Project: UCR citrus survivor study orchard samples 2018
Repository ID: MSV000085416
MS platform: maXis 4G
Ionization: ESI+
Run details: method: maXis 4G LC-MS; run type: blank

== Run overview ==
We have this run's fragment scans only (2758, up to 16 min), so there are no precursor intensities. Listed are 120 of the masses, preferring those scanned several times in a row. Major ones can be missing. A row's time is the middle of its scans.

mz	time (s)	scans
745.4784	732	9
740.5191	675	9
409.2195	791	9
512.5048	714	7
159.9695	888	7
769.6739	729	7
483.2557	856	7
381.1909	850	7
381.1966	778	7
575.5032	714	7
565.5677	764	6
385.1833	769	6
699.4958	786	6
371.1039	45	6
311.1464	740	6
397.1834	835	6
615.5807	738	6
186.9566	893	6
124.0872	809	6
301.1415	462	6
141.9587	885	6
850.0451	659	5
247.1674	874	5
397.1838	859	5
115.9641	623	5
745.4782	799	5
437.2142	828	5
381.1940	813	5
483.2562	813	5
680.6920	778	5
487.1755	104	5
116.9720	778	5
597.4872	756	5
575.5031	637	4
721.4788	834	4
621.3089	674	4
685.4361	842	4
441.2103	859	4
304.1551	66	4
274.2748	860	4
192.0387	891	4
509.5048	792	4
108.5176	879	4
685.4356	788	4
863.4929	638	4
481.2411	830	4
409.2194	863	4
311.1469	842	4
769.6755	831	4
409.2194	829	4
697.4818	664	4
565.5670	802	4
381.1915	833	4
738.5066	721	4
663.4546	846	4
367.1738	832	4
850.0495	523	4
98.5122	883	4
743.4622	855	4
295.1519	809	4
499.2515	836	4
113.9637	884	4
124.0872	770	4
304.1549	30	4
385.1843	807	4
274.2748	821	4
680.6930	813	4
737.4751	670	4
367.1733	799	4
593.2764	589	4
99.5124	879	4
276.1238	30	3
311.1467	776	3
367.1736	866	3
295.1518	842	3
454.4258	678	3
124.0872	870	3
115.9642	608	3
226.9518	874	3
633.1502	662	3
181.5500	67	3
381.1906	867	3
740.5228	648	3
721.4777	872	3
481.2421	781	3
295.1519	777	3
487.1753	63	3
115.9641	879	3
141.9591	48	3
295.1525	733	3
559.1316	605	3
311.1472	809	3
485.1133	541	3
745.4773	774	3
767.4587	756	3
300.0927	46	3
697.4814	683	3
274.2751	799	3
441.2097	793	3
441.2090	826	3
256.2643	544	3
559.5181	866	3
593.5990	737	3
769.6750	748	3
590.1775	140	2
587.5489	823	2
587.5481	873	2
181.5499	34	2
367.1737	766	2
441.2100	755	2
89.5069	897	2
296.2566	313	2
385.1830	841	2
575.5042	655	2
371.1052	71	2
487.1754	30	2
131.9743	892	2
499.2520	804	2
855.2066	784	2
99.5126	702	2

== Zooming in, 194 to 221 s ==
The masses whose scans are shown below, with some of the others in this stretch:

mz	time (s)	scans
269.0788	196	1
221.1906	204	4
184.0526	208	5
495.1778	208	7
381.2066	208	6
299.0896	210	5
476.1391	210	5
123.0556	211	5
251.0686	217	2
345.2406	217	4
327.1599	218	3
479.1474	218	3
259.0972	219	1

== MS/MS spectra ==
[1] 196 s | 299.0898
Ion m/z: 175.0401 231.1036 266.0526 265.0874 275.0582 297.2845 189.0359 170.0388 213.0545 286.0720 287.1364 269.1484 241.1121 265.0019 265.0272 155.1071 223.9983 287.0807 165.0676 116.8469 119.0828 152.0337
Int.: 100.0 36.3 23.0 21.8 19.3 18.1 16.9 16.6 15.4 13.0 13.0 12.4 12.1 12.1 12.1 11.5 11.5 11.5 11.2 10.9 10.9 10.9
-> Ion formula probably C15H16NaO5+. This scan alone may not settle the call. Much of the strong signal is not assigned to this ion.

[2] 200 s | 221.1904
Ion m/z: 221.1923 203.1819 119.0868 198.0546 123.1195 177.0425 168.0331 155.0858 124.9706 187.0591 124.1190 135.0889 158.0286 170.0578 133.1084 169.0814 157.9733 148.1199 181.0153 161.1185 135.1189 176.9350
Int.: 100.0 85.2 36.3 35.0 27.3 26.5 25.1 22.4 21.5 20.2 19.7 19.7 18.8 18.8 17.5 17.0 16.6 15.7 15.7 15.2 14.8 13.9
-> Not annotated.

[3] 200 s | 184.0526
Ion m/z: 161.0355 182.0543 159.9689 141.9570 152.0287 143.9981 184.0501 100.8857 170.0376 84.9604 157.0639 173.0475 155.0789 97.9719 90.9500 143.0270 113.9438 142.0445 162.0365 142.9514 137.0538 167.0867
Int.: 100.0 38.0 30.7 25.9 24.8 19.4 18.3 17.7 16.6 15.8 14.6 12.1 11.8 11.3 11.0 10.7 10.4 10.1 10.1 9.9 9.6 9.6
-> Unassigned.

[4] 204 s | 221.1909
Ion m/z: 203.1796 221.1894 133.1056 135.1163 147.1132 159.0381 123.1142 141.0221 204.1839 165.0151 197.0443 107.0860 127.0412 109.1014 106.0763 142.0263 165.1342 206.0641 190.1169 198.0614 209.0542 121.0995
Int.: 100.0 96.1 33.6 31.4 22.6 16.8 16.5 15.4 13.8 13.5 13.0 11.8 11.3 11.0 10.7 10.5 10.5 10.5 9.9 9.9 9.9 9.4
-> Ion formula C15H25O+; adduct and structure open.

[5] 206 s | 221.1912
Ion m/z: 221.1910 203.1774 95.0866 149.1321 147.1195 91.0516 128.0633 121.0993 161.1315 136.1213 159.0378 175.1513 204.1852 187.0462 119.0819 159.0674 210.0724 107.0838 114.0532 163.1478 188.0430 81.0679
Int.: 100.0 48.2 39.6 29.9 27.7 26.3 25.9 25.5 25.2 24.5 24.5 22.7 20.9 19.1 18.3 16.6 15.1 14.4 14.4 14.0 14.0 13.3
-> Ion formula probably C15H25O+. Much of the strong signal is not assigned to this ion.

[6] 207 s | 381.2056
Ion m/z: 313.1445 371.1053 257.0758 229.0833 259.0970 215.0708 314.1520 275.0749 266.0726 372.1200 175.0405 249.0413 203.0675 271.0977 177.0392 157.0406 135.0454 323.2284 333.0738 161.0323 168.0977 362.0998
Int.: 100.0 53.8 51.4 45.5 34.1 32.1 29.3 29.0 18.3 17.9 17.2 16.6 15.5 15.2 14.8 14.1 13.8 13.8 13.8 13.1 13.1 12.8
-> Ion formula probably C24H29O4+. Much of the strong signal is not assigned to this ion.

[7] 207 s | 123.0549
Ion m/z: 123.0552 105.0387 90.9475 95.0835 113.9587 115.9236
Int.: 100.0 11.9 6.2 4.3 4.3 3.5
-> Ion formula probably C6H7N2O+. This scan alone may not settle the call.

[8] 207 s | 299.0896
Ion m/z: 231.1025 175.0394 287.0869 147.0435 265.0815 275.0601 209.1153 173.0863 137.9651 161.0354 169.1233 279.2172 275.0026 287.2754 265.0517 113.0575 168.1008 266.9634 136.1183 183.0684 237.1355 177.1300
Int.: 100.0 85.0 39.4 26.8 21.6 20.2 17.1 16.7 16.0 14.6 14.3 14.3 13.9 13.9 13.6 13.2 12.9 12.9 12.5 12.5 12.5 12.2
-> Ion formula probably C15H16NaO5+.

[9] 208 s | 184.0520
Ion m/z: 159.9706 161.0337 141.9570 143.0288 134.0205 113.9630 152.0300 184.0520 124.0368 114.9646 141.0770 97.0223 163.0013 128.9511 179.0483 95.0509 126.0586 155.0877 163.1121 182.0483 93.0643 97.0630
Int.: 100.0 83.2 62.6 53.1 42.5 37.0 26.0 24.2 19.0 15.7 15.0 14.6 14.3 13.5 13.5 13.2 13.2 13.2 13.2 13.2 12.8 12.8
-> Unknown.

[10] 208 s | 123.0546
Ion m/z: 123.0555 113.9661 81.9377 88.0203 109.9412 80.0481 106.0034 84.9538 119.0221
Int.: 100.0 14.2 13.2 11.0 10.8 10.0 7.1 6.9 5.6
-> Ion formula probably C6H7N2O+. This scan alone may not settle the call.

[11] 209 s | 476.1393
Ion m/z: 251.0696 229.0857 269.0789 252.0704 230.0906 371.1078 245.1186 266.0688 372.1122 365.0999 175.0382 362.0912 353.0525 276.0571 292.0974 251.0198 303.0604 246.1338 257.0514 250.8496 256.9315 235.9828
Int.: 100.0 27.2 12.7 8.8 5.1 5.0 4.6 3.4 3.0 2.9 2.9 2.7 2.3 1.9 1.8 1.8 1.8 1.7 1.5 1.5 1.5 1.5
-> No annotation.

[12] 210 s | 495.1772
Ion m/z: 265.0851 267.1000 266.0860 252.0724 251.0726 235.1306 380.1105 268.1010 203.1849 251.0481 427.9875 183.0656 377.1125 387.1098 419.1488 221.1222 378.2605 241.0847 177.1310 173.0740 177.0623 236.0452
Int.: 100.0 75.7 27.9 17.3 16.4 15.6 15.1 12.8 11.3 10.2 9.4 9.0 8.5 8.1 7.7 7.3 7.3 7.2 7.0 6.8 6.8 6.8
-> Formula candidates: C27H31N2O3S2+, score 0.15.

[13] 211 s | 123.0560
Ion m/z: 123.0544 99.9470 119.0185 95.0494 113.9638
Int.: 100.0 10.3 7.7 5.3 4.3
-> Ion formula probably C6H7N2O+. This scan alone may not settle the call.

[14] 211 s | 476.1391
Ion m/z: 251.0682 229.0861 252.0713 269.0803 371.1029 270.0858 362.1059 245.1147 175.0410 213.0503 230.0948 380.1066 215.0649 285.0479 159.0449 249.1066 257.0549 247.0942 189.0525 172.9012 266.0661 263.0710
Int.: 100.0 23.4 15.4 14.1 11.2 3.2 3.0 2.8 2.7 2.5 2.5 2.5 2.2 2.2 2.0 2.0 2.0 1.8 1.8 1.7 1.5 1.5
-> Unknown.

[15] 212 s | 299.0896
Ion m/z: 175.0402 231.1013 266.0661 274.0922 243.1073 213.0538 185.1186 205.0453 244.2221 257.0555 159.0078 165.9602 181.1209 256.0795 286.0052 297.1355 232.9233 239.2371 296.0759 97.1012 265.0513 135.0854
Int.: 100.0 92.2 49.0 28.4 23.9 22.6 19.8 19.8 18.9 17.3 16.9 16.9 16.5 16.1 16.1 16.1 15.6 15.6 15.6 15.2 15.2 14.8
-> Ion formula probably C15H16NaO5+. This scan alone may not settle the call. Much of the strong signal is not assigned to this ion.

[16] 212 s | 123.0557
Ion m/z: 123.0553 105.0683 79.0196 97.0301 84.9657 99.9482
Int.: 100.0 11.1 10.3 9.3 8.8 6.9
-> Ion formula probably C6H7N2O+. This scan alone may not settle the call.

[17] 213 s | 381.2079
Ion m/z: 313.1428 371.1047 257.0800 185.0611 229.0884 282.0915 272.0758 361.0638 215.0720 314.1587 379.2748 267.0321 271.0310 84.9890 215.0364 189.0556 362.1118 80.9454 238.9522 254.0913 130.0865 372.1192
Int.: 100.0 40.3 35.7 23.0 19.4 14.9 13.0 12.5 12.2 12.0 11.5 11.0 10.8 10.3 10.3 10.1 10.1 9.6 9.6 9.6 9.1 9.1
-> By mass alone: 130.0865 C6H12NO2+.

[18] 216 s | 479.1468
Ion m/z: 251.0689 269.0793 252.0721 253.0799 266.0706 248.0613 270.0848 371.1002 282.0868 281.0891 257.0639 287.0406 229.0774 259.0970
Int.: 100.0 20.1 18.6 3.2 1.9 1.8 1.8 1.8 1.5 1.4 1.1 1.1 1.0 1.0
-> Ion formula C28H24NaO6+; adduct and structure open. Confidence 0.99. Class: Coumarins and derivatives.

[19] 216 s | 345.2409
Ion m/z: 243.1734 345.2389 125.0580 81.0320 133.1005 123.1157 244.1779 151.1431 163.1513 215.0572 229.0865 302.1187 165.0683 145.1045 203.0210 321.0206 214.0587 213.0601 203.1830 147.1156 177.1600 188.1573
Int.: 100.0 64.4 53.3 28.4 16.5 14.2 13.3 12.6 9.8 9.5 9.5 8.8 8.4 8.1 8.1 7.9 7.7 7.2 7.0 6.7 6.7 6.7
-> C20H34NaO3+; most likely C20H34O3 as [M+Na]+. No structure assigned. This scan alone may not settle the call. Confidence 0.79.
Possible structures for C20H34O3 [M+Na]+ (probability): 9% CC(C)CC(=O)OC1CC2(C)OC(C)(C)C1CC1C(C)CCC12 | 4% CC1=CCC2(C)CCC(O)(C(C)C)C2C(OC(=O)CC(C)C)C1 | 3% CCC(C)C(=O)OC(C)(C)C12CC3CC(C1)C(C(C)(C)O)(C3)C2 | 84% other
Peaks: 345.2389 C20H34NaO3+ precursor | 243.1734 C17H23O+ | 133.1005 C10H13+ | 125.0580 C5H10NaO2+ | 81.0320 C3H6NaO+

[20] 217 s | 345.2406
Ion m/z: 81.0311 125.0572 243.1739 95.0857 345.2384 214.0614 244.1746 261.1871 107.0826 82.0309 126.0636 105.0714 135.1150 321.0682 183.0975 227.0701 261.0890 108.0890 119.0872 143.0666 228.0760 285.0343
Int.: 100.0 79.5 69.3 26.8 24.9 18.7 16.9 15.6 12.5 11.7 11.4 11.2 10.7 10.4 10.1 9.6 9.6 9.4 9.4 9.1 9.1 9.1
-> Ion formula probably C20H34NaO3+. This scan alone may not settle the call. Confidence 0.79.
Peaks: 345.2384 C20H34NaO3+ precursor | 243.1739 C17H23O+ | 125.0572 C5H10NaO2+ | 95.0857 C7H11+ | 81.0311 C3H6NaO+

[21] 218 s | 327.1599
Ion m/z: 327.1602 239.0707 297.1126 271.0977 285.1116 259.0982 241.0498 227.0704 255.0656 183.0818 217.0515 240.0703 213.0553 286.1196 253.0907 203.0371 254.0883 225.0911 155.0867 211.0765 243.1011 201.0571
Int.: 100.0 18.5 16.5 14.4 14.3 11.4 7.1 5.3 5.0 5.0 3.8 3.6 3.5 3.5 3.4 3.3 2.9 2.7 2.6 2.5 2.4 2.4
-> C20H23O4+; most likely C20H22O4 as [M+H]+. No structure assigned. Confidence 0.98.
Possible structures for C20H22O4 [M+H]+ (probability): 29% Dentatin, C=CC(C)(C)c1c2c(c(OC)c3ccc(=O)oc13)C=CC(C)(C)O2 | 17% C=CC(C)(C)c1c(OC)c2c(c3ccc(=O)oc13)OC(C)(C)C=C2 | 54% other
Peaks: 327.1602 C20H23O4+ precursor | 297.1126 C18H17O4+ loss of C2H6 | 286.1196 C17H18O4+• | 285.1116 C17H17O4+ loss of C3H6 | 271.0977 C16H15O4+ loss of C4H8 | 255.0656 C15H11O4+ loss of C5H12 | 243.1011 C15H15O3+ loss of C5H8O | 241.0498 C14H9O4+ loss of C6H14 | 239.0707 C15H11O3+ loss of C5H12O | 227.0704 C14H11O3+ loss of C6H12O | 225.0911 C15H13O2+ loss of C5H10O2 | 213.0553 C13H9O3+ loss of C7H14O

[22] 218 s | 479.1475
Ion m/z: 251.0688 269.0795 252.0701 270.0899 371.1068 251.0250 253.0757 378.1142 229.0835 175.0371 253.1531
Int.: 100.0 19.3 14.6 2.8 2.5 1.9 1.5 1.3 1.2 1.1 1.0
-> Ion formula C28H24NaO6+; adduct and structure open. Confidence 0.99. Class: Coumarins and derivatives.

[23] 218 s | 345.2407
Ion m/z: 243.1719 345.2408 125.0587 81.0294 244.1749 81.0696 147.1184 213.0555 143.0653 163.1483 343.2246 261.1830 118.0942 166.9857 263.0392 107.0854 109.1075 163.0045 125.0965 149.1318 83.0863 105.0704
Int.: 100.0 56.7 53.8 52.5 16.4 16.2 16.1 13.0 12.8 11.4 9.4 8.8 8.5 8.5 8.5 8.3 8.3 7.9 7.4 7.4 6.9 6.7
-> Ion formula probably C20H34NaO3+. This scan alone may not settle the call. Confidence 0.78.
Peaks: 345.2408 C20H34NaO3+ precursor | 261.1830 C15H26NaO2+ loss of C5H8O | 243.1719 C15H24NaO+ loss of C5H10O2 | 163.1483 C12H19+ loss of C8H15NaO3 | 149.1318 C11H17+ loss of C9H17NaO3 | 125.0965 C8H13O+ | 125.0587 C7H9O2+ | 107.0854 C8H11+ | 105.0704 C8H9+ | 83.0863 C6H11+ | 81.0696 C6H9+

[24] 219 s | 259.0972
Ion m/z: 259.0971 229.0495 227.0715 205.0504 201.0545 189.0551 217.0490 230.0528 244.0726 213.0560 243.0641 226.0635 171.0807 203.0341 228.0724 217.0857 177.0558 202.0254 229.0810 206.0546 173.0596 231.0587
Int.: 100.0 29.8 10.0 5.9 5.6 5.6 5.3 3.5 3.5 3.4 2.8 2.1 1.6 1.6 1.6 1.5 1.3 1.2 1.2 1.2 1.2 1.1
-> C15H15O4+; most likely C15H14O4 as [M+H]+. No structure assigned. Confidence 0.91.
Possible structures for C15H14O4 [M+H]+ (probability): 24% Xanthoxyletin, COc1c2c(cc3oc(=O)ccc13)OC(C)(C)C=C2 | 7% 5-Methoxyseselin, COc1cc2c(c3oc(=O)ccc13)C=CC(C)(C)O2 | 69% other
Peaks: 259.0971 C15H15O4+ precursor | 244.0726 C14H12O4+• | 243.0641 C14H11O4+ loss of CH4 | 229.0495 C13H9O4+ loss of C2H6 | 217.0857 C13H13O3+ loss of C2H2O | 217.0490 C12H9O4+ loss of C3H6 | 205.0504 C11H9O4+ loss of C4H6 | 203.0341 C11H7O4+ loss of C4H8 | 201.0545 C12H9O3+ loss of C3H6O | 189.0551 C11H9O3+ loss of C4H6O | 171.0807 C12H11O+ loss of C3H4O3

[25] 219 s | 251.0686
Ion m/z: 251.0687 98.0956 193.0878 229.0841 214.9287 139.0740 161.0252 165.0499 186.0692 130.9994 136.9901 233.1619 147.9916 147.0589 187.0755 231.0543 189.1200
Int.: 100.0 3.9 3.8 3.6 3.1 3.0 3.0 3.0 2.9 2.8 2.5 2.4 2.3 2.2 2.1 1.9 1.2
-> Ion formula C14H12NaO3+; adduct and structure open. Another ion of the same compound would help confirm this.

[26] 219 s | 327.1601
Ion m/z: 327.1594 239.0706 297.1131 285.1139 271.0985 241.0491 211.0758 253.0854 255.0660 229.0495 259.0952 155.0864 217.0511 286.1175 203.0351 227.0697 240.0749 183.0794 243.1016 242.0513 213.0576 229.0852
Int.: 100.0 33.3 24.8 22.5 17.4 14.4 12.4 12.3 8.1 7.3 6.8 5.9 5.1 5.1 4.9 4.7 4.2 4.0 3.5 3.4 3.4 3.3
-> C20H23O4+; most likely C20H22O4 as [M+H]+. No structure assigned. Confidence 0.98.
Possible structures for C20H22O4 [M+H]+ (probability): 29% Dentatin, C=CC(C)(C)c1c2c(c(OC)c3ccc(=O)oc13)C=CC(C)(C)O2 | 17% C=CC(C)(C)c1c(OC)c2c(c3ccc(=O)oc13)OC(C)(C)C=C2 | 54% other
Peaks: 327.1594 C20H23O4+ precursor | 297.1131 C18H17O4+ loss of C2H6 | 259.0952 C15H15O4+ loss of C5H8 | 255.0660 C15H11O4+ loss of C5H12 | 253.0854 C16H13O3+ loss of C4H10O | 243.1016 C15H15O3+ loss of C5H8O | 241.0491 C14H9O4+ loss of C6H14 | 239.0706 C15H11O3+ loss of C5H12O | 229.0852 C14H13O3+ loss of C6H10O | 229.0495 C13H9O4+ loss of C7H14 | 227.0697 C14H11O3+ loss of C6H12O | 211.0758 C14H11O2+ loss of C6H12O2 | 183.0794 C13H11O+ loss of C7H12O3

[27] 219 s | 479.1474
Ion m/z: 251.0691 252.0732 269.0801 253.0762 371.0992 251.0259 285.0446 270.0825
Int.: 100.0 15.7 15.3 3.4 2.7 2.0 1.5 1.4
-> Ion formula C28H24NaO6+; adduct and structure open. Confidence 0.99. Class: Coumarins and derivatives.
Peaks: 269.0801 C16H13O4+ | 251.0691 C16H11O3+

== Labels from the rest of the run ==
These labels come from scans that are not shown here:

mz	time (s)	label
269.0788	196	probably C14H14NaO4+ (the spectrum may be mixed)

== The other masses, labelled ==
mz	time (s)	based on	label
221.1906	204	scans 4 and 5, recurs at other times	probably C15H25O+ (perhaps background, or a peak's tail)
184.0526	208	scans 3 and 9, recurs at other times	unknown (perhaps background, or a peak's tail)
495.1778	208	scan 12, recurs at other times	unknown (perhaps background, or a peak's tail)
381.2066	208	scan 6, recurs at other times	tentatively C24H29O4+ (the spectrum may be mixed) (perhaps background, or a peak's tail)
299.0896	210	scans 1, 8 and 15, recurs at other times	tentatively C15H16NaO5+ (the spectrum may be mixed) (perhaps background, or a peak's tail)
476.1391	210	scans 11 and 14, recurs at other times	unknown (perhaps background, or a peak's tail)
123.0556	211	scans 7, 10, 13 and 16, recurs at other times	tentatively C6H7N2O+ (perhaps background, or a peak's tail)
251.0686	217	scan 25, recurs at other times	probably C14H12NaO3+ (perhaps background, or a peak's tail)
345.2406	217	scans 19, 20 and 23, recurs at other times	probably C20H34O3 [M+Na]+ (perhaps background, or a peak's tail)
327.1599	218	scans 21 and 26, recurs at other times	probably C20H22O4 [M+H]+ (perhaps background, or a peak's tail)
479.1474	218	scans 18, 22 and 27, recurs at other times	C28H24NaO6+ (perhaps background, or a peak's tail)
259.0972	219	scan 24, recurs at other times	probably C15H14O4 [M+H]+ (perhaps background, or a peak's tail)